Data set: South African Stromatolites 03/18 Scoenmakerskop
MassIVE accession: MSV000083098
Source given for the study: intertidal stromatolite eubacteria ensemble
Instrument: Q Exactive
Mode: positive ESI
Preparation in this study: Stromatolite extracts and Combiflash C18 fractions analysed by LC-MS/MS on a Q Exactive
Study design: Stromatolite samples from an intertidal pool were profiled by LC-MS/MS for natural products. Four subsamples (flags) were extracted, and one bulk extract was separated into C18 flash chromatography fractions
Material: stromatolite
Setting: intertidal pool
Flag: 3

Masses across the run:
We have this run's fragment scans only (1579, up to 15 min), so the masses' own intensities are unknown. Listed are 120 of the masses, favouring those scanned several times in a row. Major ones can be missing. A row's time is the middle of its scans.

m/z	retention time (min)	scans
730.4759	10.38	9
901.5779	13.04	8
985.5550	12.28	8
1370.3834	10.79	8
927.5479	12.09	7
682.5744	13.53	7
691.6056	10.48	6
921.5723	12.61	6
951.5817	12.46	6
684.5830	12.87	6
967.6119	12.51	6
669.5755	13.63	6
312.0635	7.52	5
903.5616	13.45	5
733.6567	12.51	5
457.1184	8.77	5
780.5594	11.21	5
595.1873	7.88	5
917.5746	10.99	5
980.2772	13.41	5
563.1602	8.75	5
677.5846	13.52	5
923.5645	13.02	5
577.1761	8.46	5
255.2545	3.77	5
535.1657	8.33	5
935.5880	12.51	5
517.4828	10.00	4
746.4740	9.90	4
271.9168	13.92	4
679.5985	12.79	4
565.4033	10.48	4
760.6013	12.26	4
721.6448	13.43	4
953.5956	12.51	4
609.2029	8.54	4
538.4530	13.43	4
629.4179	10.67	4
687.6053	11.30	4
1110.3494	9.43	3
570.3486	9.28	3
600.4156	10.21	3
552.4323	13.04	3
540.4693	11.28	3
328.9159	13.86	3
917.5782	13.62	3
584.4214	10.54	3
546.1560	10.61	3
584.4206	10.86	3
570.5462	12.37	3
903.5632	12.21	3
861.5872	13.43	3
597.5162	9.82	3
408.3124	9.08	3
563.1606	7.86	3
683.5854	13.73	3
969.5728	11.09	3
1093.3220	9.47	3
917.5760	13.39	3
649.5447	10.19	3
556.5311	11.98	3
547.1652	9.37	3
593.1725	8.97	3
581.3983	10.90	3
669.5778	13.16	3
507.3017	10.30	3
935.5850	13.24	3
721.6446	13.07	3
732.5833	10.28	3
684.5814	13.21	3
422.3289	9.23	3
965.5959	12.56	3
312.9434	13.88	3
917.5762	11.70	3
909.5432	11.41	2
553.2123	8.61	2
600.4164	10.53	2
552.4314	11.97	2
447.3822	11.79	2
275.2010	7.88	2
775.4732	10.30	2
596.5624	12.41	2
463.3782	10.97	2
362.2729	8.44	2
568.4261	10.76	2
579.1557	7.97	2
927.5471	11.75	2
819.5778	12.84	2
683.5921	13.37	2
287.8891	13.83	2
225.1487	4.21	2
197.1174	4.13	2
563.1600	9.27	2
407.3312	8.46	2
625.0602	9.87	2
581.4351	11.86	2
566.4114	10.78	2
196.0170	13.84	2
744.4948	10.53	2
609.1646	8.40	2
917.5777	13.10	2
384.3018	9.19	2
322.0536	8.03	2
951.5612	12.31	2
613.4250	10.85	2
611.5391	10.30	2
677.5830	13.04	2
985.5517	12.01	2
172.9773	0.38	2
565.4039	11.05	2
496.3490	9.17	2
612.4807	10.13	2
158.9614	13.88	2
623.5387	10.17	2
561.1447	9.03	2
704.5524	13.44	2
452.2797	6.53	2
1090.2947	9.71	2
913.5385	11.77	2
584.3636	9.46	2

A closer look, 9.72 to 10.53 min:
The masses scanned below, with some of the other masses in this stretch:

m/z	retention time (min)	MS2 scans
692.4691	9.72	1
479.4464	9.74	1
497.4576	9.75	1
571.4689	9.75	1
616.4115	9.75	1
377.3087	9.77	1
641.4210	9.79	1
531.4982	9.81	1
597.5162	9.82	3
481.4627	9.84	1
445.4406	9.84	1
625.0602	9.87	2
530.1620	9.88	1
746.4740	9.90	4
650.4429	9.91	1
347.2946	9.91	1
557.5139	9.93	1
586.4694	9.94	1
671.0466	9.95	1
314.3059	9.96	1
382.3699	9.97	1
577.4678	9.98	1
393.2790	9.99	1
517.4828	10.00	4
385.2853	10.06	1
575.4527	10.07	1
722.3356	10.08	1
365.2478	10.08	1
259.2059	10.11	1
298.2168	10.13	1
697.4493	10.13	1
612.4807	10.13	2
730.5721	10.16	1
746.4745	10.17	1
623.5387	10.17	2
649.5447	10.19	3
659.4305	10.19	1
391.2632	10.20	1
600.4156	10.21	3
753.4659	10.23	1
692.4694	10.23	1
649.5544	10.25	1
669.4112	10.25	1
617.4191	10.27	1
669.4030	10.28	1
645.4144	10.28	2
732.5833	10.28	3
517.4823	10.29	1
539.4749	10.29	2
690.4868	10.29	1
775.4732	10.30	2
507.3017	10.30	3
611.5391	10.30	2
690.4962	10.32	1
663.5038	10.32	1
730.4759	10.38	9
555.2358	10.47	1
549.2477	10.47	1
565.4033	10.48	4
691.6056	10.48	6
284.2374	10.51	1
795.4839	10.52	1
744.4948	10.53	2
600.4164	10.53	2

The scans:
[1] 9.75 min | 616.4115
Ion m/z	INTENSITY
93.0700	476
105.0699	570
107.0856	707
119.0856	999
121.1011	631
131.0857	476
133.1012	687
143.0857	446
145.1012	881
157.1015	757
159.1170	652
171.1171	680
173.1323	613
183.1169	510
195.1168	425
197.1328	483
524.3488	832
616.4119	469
Fragments with one fitting formula: 173.1323 C13H17+, 171.1171 C13H15+, 159.1170 C12H15+, 157.1015 C12H13+, 145.1012 C11H13+, 143.0857 C11H11+, 133.1012 C10H13+, 131.0857 C10H11+, 121.1011 C9H13+, 119.0856 C9H11+, 107.0856 C8H11+, 105.0699 C8H9+, 93.0700 C7H9+. Tentative formulas, best first: C36H59NO5P+ 0.10.

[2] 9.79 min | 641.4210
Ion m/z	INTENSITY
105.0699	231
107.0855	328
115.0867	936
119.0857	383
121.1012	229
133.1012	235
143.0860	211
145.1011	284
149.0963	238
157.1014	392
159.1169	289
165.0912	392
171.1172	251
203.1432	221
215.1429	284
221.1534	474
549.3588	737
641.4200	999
Composition C42H57O5+; not identified further. (p = 0.95).
Annotated peaks: 641.4200 precursor; 549.3588 C35H49O5+ (loss of C7H8); 221.1534 C14H21O2+; 215.1429 C15H19O+; 203.1432 C14H19O+; 171.1172 C13H15+; 165.0912 C10H13O2+; 159.1169 C12H15+; 157.1014 C12H13+; 149.0963 C10H13O+; 145.1011 C11H13+; 143.0860 C11H11+; 133.1012 C10H13+; 121.1012 C9H13+; 119.0857 C9H11+; 107.0855 C8H11+; 105.0699 C8H9+
Chance of each structure for C42H58O6 [M+H-H2O]+: Fucoxanthin, CC(=O)OC1CC(C)(C)C(=C=CC(C)=CC=CC(C)=CC=CC=C(C)C=CC=C(C)C(=O)CC23OC2(C)CC(O)CC3(C)C)C(C)(O)C1 0.23; not listed 0.77

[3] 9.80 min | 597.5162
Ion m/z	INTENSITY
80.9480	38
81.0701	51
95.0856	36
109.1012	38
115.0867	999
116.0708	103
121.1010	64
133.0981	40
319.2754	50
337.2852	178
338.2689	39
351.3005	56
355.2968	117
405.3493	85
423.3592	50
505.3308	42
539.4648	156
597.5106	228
Fragments with one fitting formula: 121.1010 C9H13+, 116.0708 C5H10NO2+, 115.0867 C5H11N2O+, 81.0701 C6H9+.

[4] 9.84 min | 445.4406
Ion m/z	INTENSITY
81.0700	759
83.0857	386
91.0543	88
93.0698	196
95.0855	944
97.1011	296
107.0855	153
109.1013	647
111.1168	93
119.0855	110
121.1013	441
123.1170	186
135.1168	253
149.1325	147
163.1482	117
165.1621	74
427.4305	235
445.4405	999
Ion formula probably C31H57O+. (p = 0.83).
Annotated peaks: 445.4405 precursor; 427.4305 C31H55+ (loss of H2O); 163.1482 C12H19+; 149.1325 C11H17+; 135.1168 C10H15+; 123.1170 C9H15+; 121.1013 C9H13+; 119.0855 C9H11+; 111.1168 C8H15+; 109.1013 C8H13+; 107.0855 C8H11+; 97.1011 C7H13+; 95.0855 C7H11+; 93.0698 C7H9+; 91.0543 C7H7+; 83.0857 C6H11+; 81.0700 C6H9+

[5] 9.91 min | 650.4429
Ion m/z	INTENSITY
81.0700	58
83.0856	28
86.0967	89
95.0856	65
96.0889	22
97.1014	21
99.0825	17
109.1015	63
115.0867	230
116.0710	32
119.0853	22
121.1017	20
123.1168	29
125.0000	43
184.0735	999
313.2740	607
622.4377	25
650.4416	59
Fragments with one fitting formula: 115.0867 C5H11N2O+, 109.1015 C8H13+, 95.0856 C7H11+, 86.0967 C5H12N+, 81.0700 C6H9+.

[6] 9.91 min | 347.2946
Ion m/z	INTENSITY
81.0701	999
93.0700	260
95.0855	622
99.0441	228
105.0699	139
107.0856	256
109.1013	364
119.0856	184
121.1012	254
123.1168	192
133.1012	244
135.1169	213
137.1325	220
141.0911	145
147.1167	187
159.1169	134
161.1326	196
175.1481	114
Composition C23H39O2+; not identified further. (p = 0.98).
Annotated peaks: 175.1481 C13H19+ (loss of C10H20O2); 161.1326 C12H17+ (loss of C11H22O2); 159.1169 C12H15+ (loss of C11H24O2); 147.1167 C11H15+; 141.0911 C8H13O2+; 137.1325 C10H17+; 135.1169 C10H15+; 133.1012 C10H13+; 123.1168 C9H15+; 121.1012 C9H13+; 119.0856 C9H11+; 109.1013 C8H13+; 107.0856 C8H11+; 105.0699 C8H9+; 99.0441 C5H7O2+; 95.0855 C7H11+; 93.0700 C7H9+; 81.0701 C6H9+

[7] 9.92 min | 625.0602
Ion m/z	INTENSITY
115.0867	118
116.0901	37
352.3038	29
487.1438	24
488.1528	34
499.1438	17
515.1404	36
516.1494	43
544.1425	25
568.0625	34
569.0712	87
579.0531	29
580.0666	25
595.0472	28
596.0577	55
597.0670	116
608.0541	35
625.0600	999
Precursor loses CO to 597.0670, CH2O to 595.0472, CH2O2 to 579.0531. Fragments with one fitting formula: 115.0867 C5H11N2O+.

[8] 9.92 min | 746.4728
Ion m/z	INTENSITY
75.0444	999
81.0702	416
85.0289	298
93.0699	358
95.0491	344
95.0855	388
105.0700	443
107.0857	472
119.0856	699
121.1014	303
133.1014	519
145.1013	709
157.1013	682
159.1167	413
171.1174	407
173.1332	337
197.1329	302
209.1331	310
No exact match. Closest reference: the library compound, CC(CC(O)C(O)C(C)(C)O)C1CCC2(C)C3CCC4C(C)(C(=O)OC5OC(CO)C(O)C(O)C5O)C(O)CC(O)C45CC35CCC12C ([M+NH4]+ 702.4423), shifted by +44.0262 (+C2H4O). Formula C38H64O13, [M+NH4]+. The formula is firmer than the structure.
Annotated peaks: 197.1329 C15H17+; 173.1332 C13H17+; 171.1174 C13H15+; 159.1167 C12H15+; 157.1013 C12H13+; 145.1013 C11H13+; 133.1014 C10H13+; 121.1014 C9H13+; 119.0856 C9H11+; 107.0857 C8H11+; 105.0700 C8H9+; 95.0855 C7H11+; 95.0491 C6H7O+; 93.0699 C7H9+; 85.0289 C4H5O2+; 81.0702 C6H9+

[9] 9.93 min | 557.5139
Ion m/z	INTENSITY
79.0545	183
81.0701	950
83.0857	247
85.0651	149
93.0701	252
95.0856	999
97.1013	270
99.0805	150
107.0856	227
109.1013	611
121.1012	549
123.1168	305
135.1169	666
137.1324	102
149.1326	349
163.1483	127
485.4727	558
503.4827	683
Ion C34H69O5+, likely [M+H]+ of C34H68O5; structure open. (p = 0.97).
Annotated peaks: 503.4827 C34H63O2+ (loss of 3 H2O); 485.4727 C34H61O+; 163.1483 C12H19+; 149.1326 C11H17+; 137.1324 C10H17+; 135.1169 C10H15+; 123.1168 C9H15+; 121.1012 C9H13+; 109.1013 C8H13+; 107.0856 C8H11+; 99.0805 C6H11O+; 97.1013 C7H13+; 95.0856 C7H11+; 93.0701 C7H9+; 85.0651 C5H9O+; 83.0857 C6H11+; 81.0701 C6H9+; 79.0545 C6H7+
Chance of each structure for C34H68O5 [M+H]+: 2-[2,2,3,3-tetrakis(2-hydroxyethyl)cyclotetracosyl]ethanol, OCCC1CCCCCCCCCCCCCCCCCCCCCC(CCO)(CCO)C1(CCO)CCO 0.15; cyclotetratriacontane-1,1,2,2,3-pentol, OC1CCCCCCCCCCCCCCCCCCCCCCCCCCCCCCCC(O)(O)C1(O)O 0.07; [2,2,3,3-tetrakis(hydroxymethyl)cyclononacosyl]methanol, OCC1CCCCCCCCCCCCCCCCCCCCCCCCCCC(CO)(CO)C1(CO)CO 0.06; not listed 0.72

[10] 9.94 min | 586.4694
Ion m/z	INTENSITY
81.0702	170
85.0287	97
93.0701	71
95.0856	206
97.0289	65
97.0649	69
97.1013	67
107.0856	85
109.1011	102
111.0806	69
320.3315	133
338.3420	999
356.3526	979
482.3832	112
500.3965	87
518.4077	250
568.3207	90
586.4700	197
Composition C33H64NO7+; not identified further. (p = 0.90).
Annotated peaks: 586.4700 precursor; 518.4077 C28H56NO7+ (loss of C5H8); 500.3965 C28H54NO6+ (loss of C5H10O); 482.3832 C28H52NO5+ (loss of C5H12O2); 356.3526 C22H46NO2+; 338.3420 C22H44NO+; 320.3315 C22H42N+; 111.0806 C7H11O+; 109.1011 C8H13+; 107.0856 C8H11+; 97.1013 C7H13+; 97.0649 C6H9O+; 97.0289 C5H5O2+; 95.0856 C7H11+; 93.0701 C7H9+; 85.0287 C4H5O2+; 81.0702 C6H9+

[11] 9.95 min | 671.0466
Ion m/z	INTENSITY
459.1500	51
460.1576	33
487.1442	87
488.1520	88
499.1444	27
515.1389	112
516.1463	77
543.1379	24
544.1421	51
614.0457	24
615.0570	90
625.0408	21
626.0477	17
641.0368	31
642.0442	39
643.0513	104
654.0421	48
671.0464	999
Precursor loses CO to 643.0513, CH2O to 641.0368, CH2O2 to 625.0408.

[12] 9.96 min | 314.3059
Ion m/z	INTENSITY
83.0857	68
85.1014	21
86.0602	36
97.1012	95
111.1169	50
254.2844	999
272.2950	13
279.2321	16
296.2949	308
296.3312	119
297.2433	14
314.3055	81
Ion C19H40NO2+, likely [M+H]+ of C19H39NO2; structure open. (p = 0.95). Likely class: Carboxylic acids and derivatives.
Annotated peaks: 314.3055 precursor; 296.2949 C19H38NO+ (loss of H2O); 254.2844 C17H36N+ (loss of C2H4O2); 111.1169 C8H15+; 97.1012 C7H13+; 83.0857 C6H11+
Chance of each structure for C19H39NO2 [M+H]+: CCCCCCCCCCCCCCC(O)C(C)NC(C)=O (in silico) 0.10; not listed 0.90

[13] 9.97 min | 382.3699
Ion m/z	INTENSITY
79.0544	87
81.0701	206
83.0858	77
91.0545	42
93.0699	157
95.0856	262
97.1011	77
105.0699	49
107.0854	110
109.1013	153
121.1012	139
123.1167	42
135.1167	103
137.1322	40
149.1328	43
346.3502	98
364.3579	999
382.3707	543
Ion C24H48NO2+, likely [M+H]+ of C24H47NO2; structure open. (p = 0.84). Likely class: Fatty Acyls.
Annotated peaks: 382.3707 precursor; 364.3579 C24H46NO+ (loss of H2O); 149.1328 C11H17+; 137.1322 C10H17+; 135.1167 C10H15+; 123.1167 C9H15+; 121.1012 C9H13+; 109.1013 C8H13+; 107.0854 C8H11+; 105.0699 C8H9+; 97.1011 C7H13+; 95.0856 C7H11+; 93.0699 C7H9+; 91.0545 C7H7+; 83.0858 C6H11+; 81.0701 C6H9+; 79.0544 C6H7+

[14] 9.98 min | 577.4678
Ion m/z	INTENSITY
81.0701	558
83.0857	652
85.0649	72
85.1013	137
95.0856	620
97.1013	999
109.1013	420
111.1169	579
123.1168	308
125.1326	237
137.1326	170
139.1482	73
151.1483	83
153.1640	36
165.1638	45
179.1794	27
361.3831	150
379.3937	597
[M+H]+ of C32H64O8; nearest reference CC(O)CCCCCCCCCCCCCCCCCCCCCC(O)CCOC1OC(CO)C(O)C(O)C1O, or a close isomer. Branching and double-bond position are not determined by this spectrum. Compound class: Lipids and lipid-like molecules > Fatty Acyls.
Annotated peaks: 379.3937 C26H51O+ (loss of C6H14O7); 179.1794 C13H23+; 165.1638 C12H21+; 153.1640 C11H21+; 151.1483 C11H19+; 139.1482 C10H19+; 137.1326 C10H17+; 125.1326 C9H17+; 123.1168 C9H15+; 111.1169 C8H15+; 109.1013 C8H13+; 97.1013 C7H13+; 95.0856 C7H11+

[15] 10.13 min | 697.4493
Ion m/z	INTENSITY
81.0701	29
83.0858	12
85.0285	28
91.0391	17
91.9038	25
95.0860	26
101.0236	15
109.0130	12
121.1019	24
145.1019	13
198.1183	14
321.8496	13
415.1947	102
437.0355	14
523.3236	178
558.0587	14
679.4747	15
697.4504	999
Fragments with one fitting formula: 145.1019 C11H13+, 121.1019 C9H13+, 101.0236 C4H5O3+, 95.0860 C7H11+, 91.0391 C3H7O3+, 85.0285 C4H5O2+, 83.0858 C6H11+, 81.0701 C6H9+.

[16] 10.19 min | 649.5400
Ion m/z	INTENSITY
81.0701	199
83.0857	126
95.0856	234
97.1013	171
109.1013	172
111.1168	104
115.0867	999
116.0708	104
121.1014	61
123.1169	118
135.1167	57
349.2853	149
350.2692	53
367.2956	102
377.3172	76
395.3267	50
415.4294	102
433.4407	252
Fragments with one fitting formula: 135.1167 C10H15+, 123.1169 C9H15+, 121.1014 C9H13+, 116.0708 C5H10NO2+, 115.0867 C5H11N2O+, 111.1168 C8H15+, 109.1013 C8H13+, 97.1013 C7H13+, 95.0856 C7H11+, 83.0857 C6H11+, 81.0701 C6H9+.

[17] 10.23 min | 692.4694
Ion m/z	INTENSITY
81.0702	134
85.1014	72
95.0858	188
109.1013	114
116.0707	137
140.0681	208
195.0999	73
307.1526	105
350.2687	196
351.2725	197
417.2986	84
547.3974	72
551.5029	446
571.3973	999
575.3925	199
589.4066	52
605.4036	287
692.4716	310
Fragments with one fitting formula: 116.0707 C5H10NO2+, 109.1013 C8H13+, 95.0858 C7H11+, 85.1014 C6H13+, 81.0702 C6H9+.

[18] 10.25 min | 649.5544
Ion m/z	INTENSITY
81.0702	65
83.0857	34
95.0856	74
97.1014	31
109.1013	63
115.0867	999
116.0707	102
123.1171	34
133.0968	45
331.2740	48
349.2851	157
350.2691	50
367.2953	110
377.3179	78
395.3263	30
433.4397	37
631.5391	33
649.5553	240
Ion C39H73N2O5+, likely [M+H]+ of C39H72N2O5; structure open. (p = 0.96). Likely class: Fatty Acyls.
Annotated peaks: 649.5553 precursor; 377.3179 C23H41N2O2+; 367.2953 C21H39N2O3+; 350.2691 C21H36NO3+; 349.2851 C21H37N2O2+; 331.2740 C21H35N2O+; 133.0968 C5H13N2O2+; 116.0707 C5H10NO2+; 115.0867 C5H11N2O+; 109.1013 C8H13+; 95.0856 C7H11+; 81.0702 C6H9+

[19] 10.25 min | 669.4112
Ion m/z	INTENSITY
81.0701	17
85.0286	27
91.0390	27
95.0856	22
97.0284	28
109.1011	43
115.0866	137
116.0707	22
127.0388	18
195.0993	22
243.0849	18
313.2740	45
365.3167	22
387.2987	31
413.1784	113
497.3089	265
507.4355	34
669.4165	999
Fragments with one fitting formula: 116.0707 C5H10NO2+, 115.0866 C5H11N2O+, 109.1011 C8H13+, 95.0856 C7H11+, 91.0390 C3H7O3+, 85.0286 C4H5O2+, 81.0701 C6H9+.

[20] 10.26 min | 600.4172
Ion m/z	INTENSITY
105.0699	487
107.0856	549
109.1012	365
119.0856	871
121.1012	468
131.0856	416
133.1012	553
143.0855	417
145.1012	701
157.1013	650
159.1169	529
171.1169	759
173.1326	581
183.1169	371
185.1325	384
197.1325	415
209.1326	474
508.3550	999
Fragments with one fitting formula: 173.1326 C13H17+, 171.1169 C13H15+, 159.1169 C12H15+, 157.1013 C12H13+, 145.1012 C11H13+, 143.0855 C11H11+, 133.1012 C10H13+, 131.0856 C10H11+, 121.1012 C9H13+, 119.0856 C9H11+, 109.1012 C8H13+, 107.0856 C8H11+, 105.0699 C8H9+. Tentative formulas, best first: C36H59NO4P+ 0.21.

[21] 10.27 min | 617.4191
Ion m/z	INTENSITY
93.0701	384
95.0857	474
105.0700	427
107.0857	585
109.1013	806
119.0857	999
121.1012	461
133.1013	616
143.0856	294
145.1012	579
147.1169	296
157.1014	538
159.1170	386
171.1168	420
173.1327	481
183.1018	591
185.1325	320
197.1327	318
Composition C40H57O5+; not identified further. (p = 0.95). Likely class: Prenol lipids.
Annotated peaks: 197.1327 C15H17+; 185.1325 C14H17+; 183.1018 C10H15O3+; 173.1327 C13H17+; 171.1168 C13H15+; 159.1170 C12H15+; 157.1014 C12H13+; 147.1169 C11H15+; 145.1012 C11H13+; 143.0856 C11H11+; 133.1013 C10H13+; 121.1012 C9H13+; 119.0857 C9H11+; 109.1013 C8H13+; 107.0857 C8H11+; 105.0700 C8H9+; 95.0857 C7H11+; 93.0701 C7H9+

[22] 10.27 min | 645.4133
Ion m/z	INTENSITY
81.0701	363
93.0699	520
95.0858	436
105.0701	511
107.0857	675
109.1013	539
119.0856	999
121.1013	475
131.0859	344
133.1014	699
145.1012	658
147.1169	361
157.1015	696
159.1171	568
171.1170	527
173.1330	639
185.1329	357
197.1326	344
Fragments with one fitting formula: 173.1330 C13H17+, 171.1170 C13H15+, 159.1171 C12H15+, 157.1015 C12H13+, 147.1169 C11H15+, 145.1012 C11H13+, 133.1014 C10H13+, 131.0859 C10H11+, 121.1013 C9H13+, 119.0856 C9H11+, 109.1013 C8H13+, 107.0857 C8H11+, 105.0701 C8H9+, 95.0858 C7H11+, 93.0699 C7H9+, 81.0701 C6H9+. Tentative formulas, best first: C36H57N2O8+ 0.40; C41H57O6+ 0.39.

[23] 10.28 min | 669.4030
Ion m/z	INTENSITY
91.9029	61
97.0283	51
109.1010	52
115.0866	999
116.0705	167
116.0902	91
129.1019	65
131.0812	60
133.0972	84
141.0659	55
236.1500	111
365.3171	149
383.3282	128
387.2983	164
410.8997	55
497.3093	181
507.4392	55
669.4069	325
Fragments with one fitting formula: 141.0659 C6H9N2O2+, 133.0972 C5H13N2O2+, 131.0812 C5H11N2O2+, 116.0705 C5H10NO2+, 115.0866 C5H11N2O+, 109.1010 C8H13+.

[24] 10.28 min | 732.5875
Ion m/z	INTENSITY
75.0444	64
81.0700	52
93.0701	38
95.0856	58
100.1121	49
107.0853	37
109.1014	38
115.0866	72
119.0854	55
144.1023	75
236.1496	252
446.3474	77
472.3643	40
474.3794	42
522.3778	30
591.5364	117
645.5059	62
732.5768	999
Fragments with one fitting formula: 144.1023 C7H14NO2+, 119.0854 C9H11+, 115.0866 C5H11N2O+, 109.1014 C8H13+, 107.0853 C8H11+, 100.1121 C6H14N+, 95.0856 C7H11+, 93.0701 C7H9+, 81.0700 C6H9+, 75.0444 C3H7O2+.

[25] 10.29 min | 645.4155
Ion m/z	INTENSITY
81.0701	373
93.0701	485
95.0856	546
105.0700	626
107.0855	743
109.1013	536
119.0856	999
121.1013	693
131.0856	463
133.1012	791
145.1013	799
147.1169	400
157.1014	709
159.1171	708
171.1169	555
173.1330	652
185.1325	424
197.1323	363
Tentative formulas, best first: C41H57O6+ 0.84; C29H61N2O13+ 0.08. The first would be C41H56O6 as [M+H]+. If C41H57O6+: assigned product ions: 197.1323 C15H17+, 185.1325 C14H17+, 173.1330 C13H17+, 171.1169 C13H15+, 159.1171 C12H15+, 157.1014 C12H13+, 147.1169 C11H15+, 145.1013 C11H13+, 133.1012 C10H13+, 131.0856 C10H11+, 121.1013 C9H13+, 119.0856 C9H11+, 109.1013 C8H13+, 107.0855 C8H11+, 105.0700 C8H9+, 95.0856 C7H11+, 93.0701 C7H9+, 81.0701 C6H9+.

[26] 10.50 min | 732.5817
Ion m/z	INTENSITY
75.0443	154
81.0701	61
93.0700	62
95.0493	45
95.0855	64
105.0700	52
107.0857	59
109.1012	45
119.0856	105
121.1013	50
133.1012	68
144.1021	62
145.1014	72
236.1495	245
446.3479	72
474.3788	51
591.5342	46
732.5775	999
Level 3: DGTS 34:4 | C44H77NO7 | [M+H]+.
Annotated peaks: 732.5775 precursor; 591.5342 C38H71O4+ (loss of C6H7NO3); 474.3788 C26H52NO6+; 446.3479 C24H48NO6+; 236.1495 C10H22NO5+; 145.1014 C11H13+; 144.1021 C7H14NO2+; 133.1012 C10H13+; 121.1013 C9H13+; 119.0856 C9H11+; 109.1012 C8H13+; 107.0857 C8H11+; 105.0700 C8H9+; 95.0855 C7H11+; 95.0493 C6H7O+; 93.0700 C7H9+; 81.0701 C6H9+; 75.0443 C3H7O2+

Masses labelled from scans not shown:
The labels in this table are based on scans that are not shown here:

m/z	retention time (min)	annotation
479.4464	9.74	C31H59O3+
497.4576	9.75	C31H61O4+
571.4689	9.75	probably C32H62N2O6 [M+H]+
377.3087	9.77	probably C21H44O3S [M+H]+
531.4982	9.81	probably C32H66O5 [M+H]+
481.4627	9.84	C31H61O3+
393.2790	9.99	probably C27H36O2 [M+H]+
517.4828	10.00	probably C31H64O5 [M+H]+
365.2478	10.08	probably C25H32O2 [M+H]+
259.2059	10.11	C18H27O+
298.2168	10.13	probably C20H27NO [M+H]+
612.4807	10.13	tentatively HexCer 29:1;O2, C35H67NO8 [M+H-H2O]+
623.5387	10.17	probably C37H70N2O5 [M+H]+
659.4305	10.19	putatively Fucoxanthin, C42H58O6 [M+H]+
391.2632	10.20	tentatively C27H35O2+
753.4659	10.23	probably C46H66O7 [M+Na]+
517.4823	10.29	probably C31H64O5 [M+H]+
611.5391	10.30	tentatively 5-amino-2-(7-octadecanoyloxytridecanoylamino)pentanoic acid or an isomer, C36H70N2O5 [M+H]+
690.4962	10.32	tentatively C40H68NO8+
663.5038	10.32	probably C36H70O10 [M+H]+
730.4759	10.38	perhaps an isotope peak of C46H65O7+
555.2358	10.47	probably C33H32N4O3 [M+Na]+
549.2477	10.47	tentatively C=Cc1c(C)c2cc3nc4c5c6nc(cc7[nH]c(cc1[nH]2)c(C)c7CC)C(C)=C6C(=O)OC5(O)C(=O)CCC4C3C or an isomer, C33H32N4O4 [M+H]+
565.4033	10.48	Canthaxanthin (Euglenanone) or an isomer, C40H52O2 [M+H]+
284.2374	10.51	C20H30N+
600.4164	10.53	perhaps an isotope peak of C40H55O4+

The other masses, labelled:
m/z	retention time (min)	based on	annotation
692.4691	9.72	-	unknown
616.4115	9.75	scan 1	unknown
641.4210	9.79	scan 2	C42H57O5+
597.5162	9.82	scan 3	unknown
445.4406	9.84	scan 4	tentatively C31H57O+
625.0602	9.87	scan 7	unknown
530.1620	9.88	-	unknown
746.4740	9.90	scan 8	probably C38H64O13 [M+NH4]+
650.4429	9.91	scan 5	unknown
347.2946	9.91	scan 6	C23H39O2+
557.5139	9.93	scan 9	probably C34H68O5 [M+H]+
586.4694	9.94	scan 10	C33H64NO7+
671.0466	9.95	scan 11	unknown
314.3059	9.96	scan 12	probably C19H39NO2 [M+H]+
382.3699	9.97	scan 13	probably C24H47NO2 [M+H]+
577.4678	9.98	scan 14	tentatively CC(O)CCCCCCCCCCCCCCCCCCCCCC(O)CCOC1OC(CO)C(O)C(O)C1O or an isomer, C32H64O8 [M+H]+
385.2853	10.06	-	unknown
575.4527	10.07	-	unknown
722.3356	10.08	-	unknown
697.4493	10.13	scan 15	unknown
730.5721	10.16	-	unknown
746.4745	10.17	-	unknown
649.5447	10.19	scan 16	unknown
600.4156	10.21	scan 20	unknown
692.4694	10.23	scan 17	unknown
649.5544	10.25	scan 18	probably C39H72N2O5 [M+H]+
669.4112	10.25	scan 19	unknown
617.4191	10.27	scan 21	C40H57O5+
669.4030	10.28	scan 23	unknown
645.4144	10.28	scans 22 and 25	unknown
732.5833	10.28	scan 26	DGTS 34:4, C44H77NO7 [M+H]+
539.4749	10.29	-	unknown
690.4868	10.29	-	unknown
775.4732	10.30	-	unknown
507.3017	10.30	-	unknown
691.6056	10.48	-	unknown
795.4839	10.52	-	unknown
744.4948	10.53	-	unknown